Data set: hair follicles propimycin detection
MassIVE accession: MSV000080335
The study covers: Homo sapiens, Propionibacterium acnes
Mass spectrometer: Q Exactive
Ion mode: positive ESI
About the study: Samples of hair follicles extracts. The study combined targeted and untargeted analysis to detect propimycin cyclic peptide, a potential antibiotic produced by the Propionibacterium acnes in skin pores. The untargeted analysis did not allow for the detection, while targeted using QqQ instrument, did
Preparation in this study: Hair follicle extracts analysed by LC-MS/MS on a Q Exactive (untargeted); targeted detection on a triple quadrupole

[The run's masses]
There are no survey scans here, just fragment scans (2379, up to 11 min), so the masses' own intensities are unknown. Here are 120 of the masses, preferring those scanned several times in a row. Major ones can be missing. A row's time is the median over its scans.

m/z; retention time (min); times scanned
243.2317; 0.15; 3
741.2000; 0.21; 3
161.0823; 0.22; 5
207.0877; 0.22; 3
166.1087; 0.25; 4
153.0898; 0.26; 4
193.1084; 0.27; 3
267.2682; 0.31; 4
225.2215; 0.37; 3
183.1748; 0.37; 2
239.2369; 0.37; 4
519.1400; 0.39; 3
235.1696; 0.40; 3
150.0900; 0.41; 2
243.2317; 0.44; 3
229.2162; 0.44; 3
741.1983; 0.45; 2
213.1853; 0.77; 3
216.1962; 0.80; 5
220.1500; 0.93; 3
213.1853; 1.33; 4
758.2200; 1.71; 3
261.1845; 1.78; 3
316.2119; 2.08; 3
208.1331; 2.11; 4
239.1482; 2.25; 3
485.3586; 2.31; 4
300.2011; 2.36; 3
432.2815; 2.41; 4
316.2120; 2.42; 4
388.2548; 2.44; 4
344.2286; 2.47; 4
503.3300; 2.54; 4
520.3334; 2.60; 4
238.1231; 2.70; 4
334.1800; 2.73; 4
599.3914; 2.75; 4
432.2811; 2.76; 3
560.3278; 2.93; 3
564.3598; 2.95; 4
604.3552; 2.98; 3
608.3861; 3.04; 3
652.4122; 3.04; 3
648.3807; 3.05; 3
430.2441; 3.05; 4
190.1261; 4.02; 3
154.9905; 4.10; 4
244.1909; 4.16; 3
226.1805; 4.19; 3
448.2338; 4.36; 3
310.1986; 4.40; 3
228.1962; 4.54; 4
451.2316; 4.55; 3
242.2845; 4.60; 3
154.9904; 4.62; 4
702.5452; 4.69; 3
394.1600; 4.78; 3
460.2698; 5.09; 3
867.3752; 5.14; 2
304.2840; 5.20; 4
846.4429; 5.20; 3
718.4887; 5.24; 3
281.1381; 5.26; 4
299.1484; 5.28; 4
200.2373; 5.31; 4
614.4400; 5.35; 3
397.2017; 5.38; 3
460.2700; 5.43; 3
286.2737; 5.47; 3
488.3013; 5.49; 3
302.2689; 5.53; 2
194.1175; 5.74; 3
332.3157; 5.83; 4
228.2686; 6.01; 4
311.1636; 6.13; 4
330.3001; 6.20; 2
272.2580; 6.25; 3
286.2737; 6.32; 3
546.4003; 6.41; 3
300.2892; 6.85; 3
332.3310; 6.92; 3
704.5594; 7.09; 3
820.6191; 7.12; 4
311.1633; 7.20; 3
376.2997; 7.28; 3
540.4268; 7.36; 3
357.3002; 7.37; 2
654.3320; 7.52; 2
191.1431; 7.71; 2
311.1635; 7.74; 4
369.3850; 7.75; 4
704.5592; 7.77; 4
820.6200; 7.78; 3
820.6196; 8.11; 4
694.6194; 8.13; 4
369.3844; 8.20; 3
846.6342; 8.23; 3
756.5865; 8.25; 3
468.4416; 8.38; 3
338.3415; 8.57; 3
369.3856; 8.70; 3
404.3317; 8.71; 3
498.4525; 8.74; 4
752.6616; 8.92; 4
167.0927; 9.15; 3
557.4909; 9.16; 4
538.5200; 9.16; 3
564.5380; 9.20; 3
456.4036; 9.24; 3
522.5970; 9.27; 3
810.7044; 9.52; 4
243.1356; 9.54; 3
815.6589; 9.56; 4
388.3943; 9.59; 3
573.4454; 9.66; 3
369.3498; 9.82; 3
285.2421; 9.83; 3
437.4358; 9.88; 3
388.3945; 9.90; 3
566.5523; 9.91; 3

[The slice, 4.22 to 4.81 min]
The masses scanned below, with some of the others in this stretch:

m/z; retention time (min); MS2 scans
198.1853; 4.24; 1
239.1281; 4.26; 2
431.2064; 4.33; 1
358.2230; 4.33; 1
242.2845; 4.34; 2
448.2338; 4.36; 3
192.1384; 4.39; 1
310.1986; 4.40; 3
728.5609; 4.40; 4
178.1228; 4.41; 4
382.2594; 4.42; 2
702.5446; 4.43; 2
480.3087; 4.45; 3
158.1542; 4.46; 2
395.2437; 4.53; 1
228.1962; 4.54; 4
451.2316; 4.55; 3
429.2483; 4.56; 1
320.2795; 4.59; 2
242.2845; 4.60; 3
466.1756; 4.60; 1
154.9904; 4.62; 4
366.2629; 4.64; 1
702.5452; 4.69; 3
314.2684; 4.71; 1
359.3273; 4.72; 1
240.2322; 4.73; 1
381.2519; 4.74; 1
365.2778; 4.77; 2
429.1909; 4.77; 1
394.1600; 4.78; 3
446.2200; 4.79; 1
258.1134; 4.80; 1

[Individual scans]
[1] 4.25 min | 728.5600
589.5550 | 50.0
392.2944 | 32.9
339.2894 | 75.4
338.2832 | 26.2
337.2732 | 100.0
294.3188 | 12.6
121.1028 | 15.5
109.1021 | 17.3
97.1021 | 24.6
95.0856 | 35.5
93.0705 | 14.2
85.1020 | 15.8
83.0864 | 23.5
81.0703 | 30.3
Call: Composition C41H79NO7P+; not identified further. (p = 0.99).
Annotated peaks: 81.0703 C6H9+; 83.0864 C6H11+; 85.1020 C6H13+; 93.0705 C7H9+; 95.0856 C7H11+; 97.1021 C7H13+; 109.1021 C8H13+; 337.2732 C21H37O3+; 339.2894 C21H39O3+; 589.5550 C39H73O3+ loss of C2H6NO4P

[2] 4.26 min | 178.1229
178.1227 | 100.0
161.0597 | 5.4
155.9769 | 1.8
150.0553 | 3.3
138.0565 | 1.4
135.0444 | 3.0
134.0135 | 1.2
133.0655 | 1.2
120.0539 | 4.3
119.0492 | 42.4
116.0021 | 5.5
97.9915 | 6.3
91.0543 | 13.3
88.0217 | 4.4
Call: Composition C11H16NO+; not identified further. (p = 1.00).
Annotated peaks: 91.0543 C7H7+ loss of C4H9NO; 119.0492 C8H7O+ loss of C3H9N; 178.1227 C11H16NO+ (precursor)

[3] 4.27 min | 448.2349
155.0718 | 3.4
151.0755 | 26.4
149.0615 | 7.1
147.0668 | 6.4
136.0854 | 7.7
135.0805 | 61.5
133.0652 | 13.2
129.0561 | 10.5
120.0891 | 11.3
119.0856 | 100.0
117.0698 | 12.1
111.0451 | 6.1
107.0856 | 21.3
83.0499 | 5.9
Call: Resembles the [M+NH4]+ spectrum of Eplerenone (COC(=O)C1C=C2CC(=O)CCC2(C)C23OC2CC2(C)C(CCC24CCC(=O)O4)C13, m/z 432.2381); the precursor differs by +O. That gives C24H30O7 ([M+NH4]+). The scaffold is a hypothesis.
Annotated peaks: 83.0499 C5H7O+; 107.0856 C8H11+; 111.0451 C6H7O2+; 119.0856 C9H11+; 133.0652 C9H9O+; 135.0805 C9H11O+; 151.0755 C9H11O2+

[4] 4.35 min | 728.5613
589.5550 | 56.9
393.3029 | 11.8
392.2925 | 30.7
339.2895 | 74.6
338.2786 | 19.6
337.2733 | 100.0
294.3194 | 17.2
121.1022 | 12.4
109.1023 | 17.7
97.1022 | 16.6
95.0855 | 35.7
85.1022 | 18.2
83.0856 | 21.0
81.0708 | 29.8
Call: Composition C41H79NO7P+; not identified further. (p = 0.99).
Annotated peaks: 81.0708 C6H9+; 83.0856 C6H11+; 85.1022 C6H13+; 95.0855 C7H11+; 97.1022 C7H13+; 109.1023 C8H13+; 121.1022 C9H13+; 337.2733 C21H37O3+; 339.2895 C21H39O3+; 589.5550 C39H73O3+ loss of C2H6NO4P

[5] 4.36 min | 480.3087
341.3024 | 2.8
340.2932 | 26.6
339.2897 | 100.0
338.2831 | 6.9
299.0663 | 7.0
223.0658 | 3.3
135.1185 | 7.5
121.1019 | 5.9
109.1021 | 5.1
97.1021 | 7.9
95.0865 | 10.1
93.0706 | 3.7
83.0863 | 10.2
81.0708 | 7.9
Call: Fragments are those of a lysophosphatidylethanolamine. Mass fits LPE 18:1, C23H46NO7P, as [M+H]+.
Annotated peaks: 81.0708 C6H9+; 83.0863 C6H11+; 95.0865 C7H11+; 97.1021 C7H13+; 109.1021 C8H13+; 121.1019 C9H13+; 338.2831 C17H41NO3P+ loss of C6H6O4; 339.2897 C21H39O3+ loss of C2H8NO4P

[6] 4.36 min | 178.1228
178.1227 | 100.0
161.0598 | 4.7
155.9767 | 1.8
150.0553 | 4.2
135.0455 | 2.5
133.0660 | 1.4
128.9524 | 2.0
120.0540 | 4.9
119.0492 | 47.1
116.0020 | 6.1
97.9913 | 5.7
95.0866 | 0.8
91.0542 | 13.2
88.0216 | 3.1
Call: Composition C11H16NO+; not identified further. (p = 1.00).
Annotated peaks: 91.0542 C7H7+ loss of C4H9NO; 119.0492 C8H7O+ loss of C3H9N; 178.1227 C11H16NO+ (precursor)

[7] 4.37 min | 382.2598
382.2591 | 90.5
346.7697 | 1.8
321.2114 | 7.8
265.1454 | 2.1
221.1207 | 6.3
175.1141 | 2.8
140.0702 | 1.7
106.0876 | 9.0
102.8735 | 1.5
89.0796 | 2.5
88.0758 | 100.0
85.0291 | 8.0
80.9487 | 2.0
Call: Likely formula C21H35NO5 ([M+H]+, ion C21H36NO5+). (p = 0.93).
Annotated peaks: 85.0291 C4H5O2+; 88.0758 C4H10NO+; 382.2591 C21H36NO5+ (precursor)

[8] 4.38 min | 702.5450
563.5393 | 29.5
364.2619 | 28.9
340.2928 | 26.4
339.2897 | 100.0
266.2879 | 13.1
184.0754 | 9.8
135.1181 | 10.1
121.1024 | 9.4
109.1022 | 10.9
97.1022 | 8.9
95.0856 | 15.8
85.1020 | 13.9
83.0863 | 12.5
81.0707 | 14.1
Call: Composition C39H77NO7P+; not identified further. (p = 1.00).
Annotated peaks: 81.0707 C6H9+; 83.0863 C6H11+; 85.1020 C6H13+; 95.0856 C7H11+; 97.1022 C7H13+; 109.1022 C8H13+; 184.0754 C12H10NO+; 339.2897 C21H39O3+; 563.5393 C37H71O3+ loss of C2H6NO4P

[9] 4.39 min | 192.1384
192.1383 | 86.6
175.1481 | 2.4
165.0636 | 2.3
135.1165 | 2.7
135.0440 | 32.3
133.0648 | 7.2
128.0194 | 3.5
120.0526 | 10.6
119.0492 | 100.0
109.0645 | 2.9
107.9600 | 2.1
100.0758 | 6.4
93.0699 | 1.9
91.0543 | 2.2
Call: Composition C12H18NO+; not identified further. (p = 1.00). Class: Benzene and substituted derivatives.
Annotated peaks: 100.0758 C5H10NO+ loss of C7H8; 119.0492 C8H7O+ loss of C4H11N; 133.0648 C9H9O+ loss of C3H9N; 192.1383 C12H18NO+ (precursor)

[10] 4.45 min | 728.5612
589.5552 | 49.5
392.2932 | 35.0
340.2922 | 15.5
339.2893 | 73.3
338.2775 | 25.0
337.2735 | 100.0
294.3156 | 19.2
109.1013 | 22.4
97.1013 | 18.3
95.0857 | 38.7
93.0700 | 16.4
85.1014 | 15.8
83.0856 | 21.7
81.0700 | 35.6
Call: Composition C41H79NO7P+; not identified further. (p = 0.99). Class: Glycerophospholipids.
Annotated peaks: 81.0700 C6H9+; 83.0856 C6H11+; 85.1014 C6H13+; 93.0700 C7H9+; 95.0857 C7H11+; 97.1013 C7H13+; 109.1013 C8H13+; 294.3156 C20H40N+; 337.2735 C21H37O3+; 339.2893 C21H39O3+; 589.5552 C39H73O3+ loss of C2H6NO4P

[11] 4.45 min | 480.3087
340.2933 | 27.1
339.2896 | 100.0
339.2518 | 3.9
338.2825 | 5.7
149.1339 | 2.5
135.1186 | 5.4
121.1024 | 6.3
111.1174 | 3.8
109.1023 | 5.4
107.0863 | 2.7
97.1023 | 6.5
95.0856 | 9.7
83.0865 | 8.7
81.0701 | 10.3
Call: Level 3: LPE 18:1 | C23H46NO7P | [M+H]+. Double-bond position and branching are not determined.
Annotated peaks: 81.0701 C6H9+; 83.0865 C6H11+; 95.0856 C7H11+; 97.1023 C7H13+; 109.1023 C8H13+; 338.2825 C17H41NO3P+ loss of C6H6O4; 339.2896 C21H39O3+ loss of C2H8NO4P

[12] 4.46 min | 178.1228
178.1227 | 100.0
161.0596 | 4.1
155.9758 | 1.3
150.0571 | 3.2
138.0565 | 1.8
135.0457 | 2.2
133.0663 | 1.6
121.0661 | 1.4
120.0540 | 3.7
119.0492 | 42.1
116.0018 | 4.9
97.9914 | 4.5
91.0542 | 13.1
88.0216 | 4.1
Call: Composition C11H16NO+; not identified further. (p = 1.00).
Annotated peaks: 91.0542 C7H7+ loss of C4H9NO; 119.0492 C8H7O+ loss of C3H9N; 178.1227 C11H16NO+ (precursor)

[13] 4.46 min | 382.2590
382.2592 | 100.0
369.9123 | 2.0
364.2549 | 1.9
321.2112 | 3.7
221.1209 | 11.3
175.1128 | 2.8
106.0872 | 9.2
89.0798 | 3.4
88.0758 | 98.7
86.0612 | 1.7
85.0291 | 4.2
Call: Likely formula C21H35NO5 ([M+H]+, ion C21H36NO5+). (p = 0.94).
Annotated peaks: 85.0291 C4H5O2+; 88.0758 C4H10NO+; 106.0872 C4H12NO2+; 382.2592 C21H36NO5+ (precursor)

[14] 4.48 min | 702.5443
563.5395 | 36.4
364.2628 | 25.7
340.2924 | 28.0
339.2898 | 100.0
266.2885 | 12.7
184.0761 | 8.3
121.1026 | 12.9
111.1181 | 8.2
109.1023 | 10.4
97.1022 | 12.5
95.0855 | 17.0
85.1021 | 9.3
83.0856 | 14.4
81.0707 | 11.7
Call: Composition C39H77NO7P+; not identified further. (p = 1.00).
Annotated peaks: 81.0707 C6H9+; 83.0856 C6H11+; 85.1021 C6H13+; 95.0855 C7H11+; 97.1022 C7H13+; 109.1023 C8H13+; 184.0761 C12H10NO+; 339.2898 C21H39O3+; 563.5395 C37H71O3+ loss of C2H6NO4P

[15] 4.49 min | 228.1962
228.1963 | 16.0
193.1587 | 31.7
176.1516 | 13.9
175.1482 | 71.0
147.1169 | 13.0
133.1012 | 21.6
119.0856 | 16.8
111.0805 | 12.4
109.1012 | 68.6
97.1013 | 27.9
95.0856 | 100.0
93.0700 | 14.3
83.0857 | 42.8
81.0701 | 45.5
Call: Composition C13H26NO2+; not identified further. (p = 1.00).
Annotated peaks: 81.0701 C6H9+ loss of C7H17NO2; 83.0857 C6H11+ loss of C7H15NO2; 93.0700 C7H9+; 95.0856 C7H11+ loss of C6H15NO2; 97.1013 C7H13+ loss of C6H13NO2; 109.1012 C8H13+ loss of C5H13NO2; 111.0805 C7H11O+ loss of C6H15NO; 119.0856 C9H11+; 133.1012 C10H13+; 147.1169 C11H15+; 175.1482 C13H19+ loss of 2 H2O + NH3; 193.1587 C13H21O+ loss of H2O + NH3; 228.1963 C13H26NO2+ (precursor)

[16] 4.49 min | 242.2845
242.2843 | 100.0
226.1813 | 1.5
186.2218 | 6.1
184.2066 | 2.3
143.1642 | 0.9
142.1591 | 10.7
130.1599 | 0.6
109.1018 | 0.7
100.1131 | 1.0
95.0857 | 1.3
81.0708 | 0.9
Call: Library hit: Tetrabutylammonium; C16H36N; [M]+; CCCC[N+](CCCC)(CCCC)CCCC.
Annotated peaks: 100.1131 C6H14N+ loss of C10H22; 130.1599 C8H20N+ loss of C8H16; 142.1591 C9H20N+ loss of C7H16; 184.2066 C12H26N+ loss of C4H10; 186.2218 C12H28N+ loss of C4H8; 242.2843 C16H36N+ (precursor)

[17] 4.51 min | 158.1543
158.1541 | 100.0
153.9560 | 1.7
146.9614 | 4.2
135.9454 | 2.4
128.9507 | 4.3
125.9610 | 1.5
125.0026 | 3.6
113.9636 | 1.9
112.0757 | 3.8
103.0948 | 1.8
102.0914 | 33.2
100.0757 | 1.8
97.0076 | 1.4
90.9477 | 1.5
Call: Likely formula C9H19NO ([M+H]+, ion C9H20NO+). (p = 0.95).
Annotated peaks: 100.0757 C5H10NO+ loss of C4H10; 102.0914 C5H12NO+ loss of C4H8; 158.1541 C9H20NO+ (precursor)

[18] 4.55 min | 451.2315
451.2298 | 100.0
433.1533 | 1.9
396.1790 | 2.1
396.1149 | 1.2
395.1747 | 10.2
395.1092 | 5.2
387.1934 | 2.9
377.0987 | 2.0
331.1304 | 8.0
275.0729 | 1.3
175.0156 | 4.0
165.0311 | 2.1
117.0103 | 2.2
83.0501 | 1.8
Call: Best ion formula, uncertain: C22H36NaO8+. Another ion of the same compound would help confirm this.

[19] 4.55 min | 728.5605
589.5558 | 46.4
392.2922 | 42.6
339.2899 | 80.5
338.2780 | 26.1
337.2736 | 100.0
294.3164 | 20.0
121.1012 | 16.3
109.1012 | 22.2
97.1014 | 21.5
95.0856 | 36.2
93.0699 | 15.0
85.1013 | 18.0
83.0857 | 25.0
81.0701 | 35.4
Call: Composition C41H79NO7P+; not identified further. (p = 0.99). Class: Glycerophospholipids.
Annotated peaks: 81.0701 C6H9+; 83.0857 C6H11+; 85.1013 C6H13+; 93.0699 C7H9+; 95.0856 C7H11+; 97.1014 C7H13+; 109.1012 C8H13+; 121.1012 C9H13+; 294.3164 C20H40N+; 337.2736 C21H37O3+; 339.2899 C21H39O3+; 589.5558 C39H73O3+ loss of C2H6NO4P

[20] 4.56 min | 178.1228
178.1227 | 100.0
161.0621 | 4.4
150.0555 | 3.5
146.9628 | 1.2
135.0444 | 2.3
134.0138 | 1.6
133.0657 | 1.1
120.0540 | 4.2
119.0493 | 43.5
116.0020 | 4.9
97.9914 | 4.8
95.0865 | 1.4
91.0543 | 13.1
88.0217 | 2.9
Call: Composition C11H16NO+; not identified further. (p = 0.96).
Annotated peaks: 91.0543 C7H7+ loss of C4H9NO; 119.0493 C8H7O+ loss of C3H9N; 178.1227 C11H16NO+ (precursor)

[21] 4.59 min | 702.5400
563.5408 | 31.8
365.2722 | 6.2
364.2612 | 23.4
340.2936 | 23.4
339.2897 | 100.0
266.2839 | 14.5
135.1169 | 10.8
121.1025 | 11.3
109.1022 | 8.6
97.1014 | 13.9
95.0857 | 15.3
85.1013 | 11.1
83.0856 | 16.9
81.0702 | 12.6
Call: Composition C39H77NO7P+; not identified further. (p = 1.00).
Annotated peaks: 81.0702 C6H9+; 83.0856 C6H11+; 85.1013 C6H13+; 95.0857 C7H11+; 97.1014 C7H13+; 109.1022 C8H13+; 135.1169 C10H15+; 266.2839 C18H36N+; 339.2897 C21H39O3+; 563.5408 C37H71O3+ loss of C2H6NO4P

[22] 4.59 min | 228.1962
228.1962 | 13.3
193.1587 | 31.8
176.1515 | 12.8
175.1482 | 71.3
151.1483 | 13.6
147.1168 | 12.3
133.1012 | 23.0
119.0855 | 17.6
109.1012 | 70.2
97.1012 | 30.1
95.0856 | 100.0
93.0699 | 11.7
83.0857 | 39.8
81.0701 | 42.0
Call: Composition C13H26NO2+; not identified further. (p = 1.00).
Annotated peaks: 81.0701 C6H9+ loss of C7H17NO2; 83.0857 C6H11+ loss of C7H15NO2; 93.0699 C7H9+; 95.0856 C7H11+ loss of C6H15NO2; 97.1012 C7H13+ loss of C6H13NO2; 109.1012 C8H13+ loss of C5H13NO2; 119.0855 C9H11+; 133.1012 C10H13+; 147.1168 C11H15+; 151.1483 C11H19+ loss of C2H7NO2; 175.1482 C13H19+ loss of 2 H2O + NH3; 193.1587 C13H21O+ loss of H2O + NH3; 228.1962 C13H26NO2+ (precursor)

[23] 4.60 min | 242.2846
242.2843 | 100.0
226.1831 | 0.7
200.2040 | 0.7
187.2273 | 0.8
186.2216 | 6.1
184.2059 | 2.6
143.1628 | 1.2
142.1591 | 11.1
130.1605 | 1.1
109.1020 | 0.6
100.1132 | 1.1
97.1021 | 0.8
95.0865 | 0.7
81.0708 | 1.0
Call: Best structure, with high confidence: Tetrabutylammonium, CCCC[N+](CCCC)(CCCC)CCCC (C16H36N, [M]+). (p = 0.95).
Annotated peaks: 97.1021 C7H13+; 100.1132 C6H14N+ loss of C10H22; 142.1591 C9H20N+ loss of C7H16; 184.2059 C12H26N+ loss of C4H10; 186.2216 C12H28N+ loss of C4H8; 242.2843 C16H36N+ (precursor)
Chance of each structure for C16H36N [M]+: Tetrabutylammonium, CCCC[N+](CCCC)(CCCC)CCCC, p=0.95; not listed, p=0.05

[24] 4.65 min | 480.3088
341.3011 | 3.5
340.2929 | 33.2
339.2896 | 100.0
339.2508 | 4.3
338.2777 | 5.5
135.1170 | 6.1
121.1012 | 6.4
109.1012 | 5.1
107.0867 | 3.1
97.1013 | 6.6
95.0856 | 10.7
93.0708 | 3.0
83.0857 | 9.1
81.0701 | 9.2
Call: LPE 18:1, C23H46NO7P, [M+H]+; lysophosphatidylethanolamine by its class-specific fragments. Double-bond position and branching are not determined.
Annotated peaks: 81.0701 C6H9+; 83.0857 C6H11+; 95.0856 C7H11+; 97.1013 C7H13+; 109.1012 C8H13+; 121.1012 C9H13+; 135.1170 C10H15+; 339.2508 C20H35O4+; 339.2896 C21H39O3+ loss of C2H8NO4P

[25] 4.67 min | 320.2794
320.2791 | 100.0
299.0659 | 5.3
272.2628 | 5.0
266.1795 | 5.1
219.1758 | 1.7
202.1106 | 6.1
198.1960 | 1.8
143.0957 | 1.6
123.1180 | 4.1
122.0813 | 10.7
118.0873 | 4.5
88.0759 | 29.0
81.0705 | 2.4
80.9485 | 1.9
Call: Composition C17H38NO4+; not identified further. (p = 0.92).
Annotated peaks: 81.0705 C6H9+; 88.0759 C4H10NO+; 118.0873 C5H12NO2+; 122.0813 C4H12NO3+ loss of C13H26O; 123.1180 C9H15+; 320.2791 C17H38NO4+ (precursor)

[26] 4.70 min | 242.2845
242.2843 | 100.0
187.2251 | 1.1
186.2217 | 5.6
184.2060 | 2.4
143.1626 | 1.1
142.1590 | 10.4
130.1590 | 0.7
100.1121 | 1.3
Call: Putatively Tetrabutylammonium (C16H36N, [M]+): CCCC[N+](CCCC)(CCCC)CCCC.
Annotated peaks: 100.1121 C6H14N+ loss of C10H22; 130.1590 C8H20N+ loss of C8H16; 142.1590 C9H20N+ loss of C7H16; 184.2060 C12H26N+ loss of C4H10; 186.2217 C12H28N+ loss of C4H8; 242.2843 C16H36N+ (precursor)

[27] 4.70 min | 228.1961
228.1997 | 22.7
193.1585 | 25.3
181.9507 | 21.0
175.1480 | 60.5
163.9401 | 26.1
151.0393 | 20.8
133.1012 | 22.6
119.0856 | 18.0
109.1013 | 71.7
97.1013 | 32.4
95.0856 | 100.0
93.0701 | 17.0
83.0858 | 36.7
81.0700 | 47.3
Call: Composition C13H26NO2+; not identified further. (p = 1.00).
Annotated peaks: 81.0700 C6H9+ loss of C7H17NO2; 83.0858 C6H11+ loss of C7H15NO2; 93.0701 C7H9+; 95.0856 C7H11+ loss of C6H15NO2; 97.1013 C7H13+ loss of C6H13NO2; 109.1013 C8H13+ loss of C5H13NO2; 119.0856 C9H11+; 133.1012 C10H13+; 175.1480 C13H19+ loss of 2 H2O + NH3; 193.1585 C13H21O+ loss of H2O + NH3

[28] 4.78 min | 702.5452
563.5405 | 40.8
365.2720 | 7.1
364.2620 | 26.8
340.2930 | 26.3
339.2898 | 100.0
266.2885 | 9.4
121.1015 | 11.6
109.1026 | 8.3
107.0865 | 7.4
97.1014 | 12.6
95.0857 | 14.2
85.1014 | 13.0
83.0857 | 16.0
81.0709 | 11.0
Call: Composition C39H77NO7P+; not identified further. (p = 1.00). Class: Glycerophospholipids.
Annotated peaks: 81.0709 C6H9+; 83.0857 C6H11+; 85.1014 C6H13+; 95.0857 C7H11+; 97.1014 C7H13+; 107.0865 C8H11+; 121.1015 C9H13+; 339.2898 C21H39O3+; 563.5405 C37H71O3+ loss of C2H6NO4P

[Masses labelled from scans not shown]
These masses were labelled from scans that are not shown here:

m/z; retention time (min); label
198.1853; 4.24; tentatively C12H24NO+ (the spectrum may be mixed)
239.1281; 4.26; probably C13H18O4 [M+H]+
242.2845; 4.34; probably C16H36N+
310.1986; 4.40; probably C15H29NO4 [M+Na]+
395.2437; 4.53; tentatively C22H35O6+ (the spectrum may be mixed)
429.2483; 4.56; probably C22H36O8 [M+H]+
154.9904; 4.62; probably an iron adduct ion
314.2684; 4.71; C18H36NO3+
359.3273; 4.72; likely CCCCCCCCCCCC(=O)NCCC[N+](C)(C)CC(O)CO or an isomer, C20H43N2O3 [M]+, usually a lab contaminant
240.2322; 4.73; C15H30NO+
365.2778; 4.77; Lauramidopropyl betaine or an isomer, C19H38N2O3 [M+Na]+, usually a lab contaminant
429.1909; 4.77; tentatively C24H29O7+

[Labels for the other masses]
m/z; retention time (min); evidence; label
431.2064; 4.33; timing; probably [M+H]+ of the molecule that gives 448.2338 (C24H30O7)
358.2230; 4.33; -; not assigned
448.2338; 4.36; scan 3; probably C24H30O7 [M+NH4]+
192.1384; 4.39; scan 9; C12H18NO+
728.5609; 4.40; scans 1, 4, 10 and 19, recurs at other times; C41H79NO7P+ (perhaps background, or a peak's tail)
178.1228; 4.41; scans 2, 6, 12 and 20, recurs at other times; C11H16NO+ (perhaps background, or a peak's tail)
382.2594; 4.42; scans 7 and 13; probably C21H35NO5 [M+H]+
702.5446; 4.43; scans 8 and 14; C39H77NO7P+
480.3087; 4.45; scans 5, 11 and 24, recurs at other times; LPE 18:1, C23H46NO7P [M+H]+ (perhaps background, or a peak's tail)
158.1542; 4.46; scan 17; probably C9H19NO [M+H]+
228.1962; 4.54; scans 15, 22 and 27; C13H26NO2+
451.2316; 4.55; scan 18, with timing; probably [M+Na]+ of the molecule that gives 429.2483 (C22H36O8)
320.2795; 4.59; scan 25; C17H38NO4+
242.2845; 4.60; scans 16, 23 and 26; putatively Tetrabutylammonium, C16H36N [M]+, usually a lab contaminant
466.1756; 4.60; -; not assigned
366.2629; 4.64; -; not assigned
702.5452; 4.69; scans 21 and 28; C39H77NO7P+
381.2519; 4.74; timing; probably [M+K]+ of the molecule that gives 365.2778 (Lauramidopropyl betaine or an isomer), usually a lab contaminant
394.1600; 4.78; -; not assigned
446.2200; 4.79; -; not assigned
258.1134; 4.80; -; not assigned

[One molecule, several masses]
- At 4.36 min, 2 masses probably come from one molecule, C24H30O7: 448.2338 [M+NH4]+ and 431.2064 [M+H]+.
- At 4.56 min, 2 masses probably come from one molecule, C22H36O8: 429.2483 [M+H]+ and 451.2316 [M+Na]+.
- At 4.77 min, 2 masses probably come from one molecule, Lauramidopropyl betaine or an isomer (C19H38N2O3), usually a lab contaminant: 365.2778 [M+Na]+ and 381.2519 [M+K]+.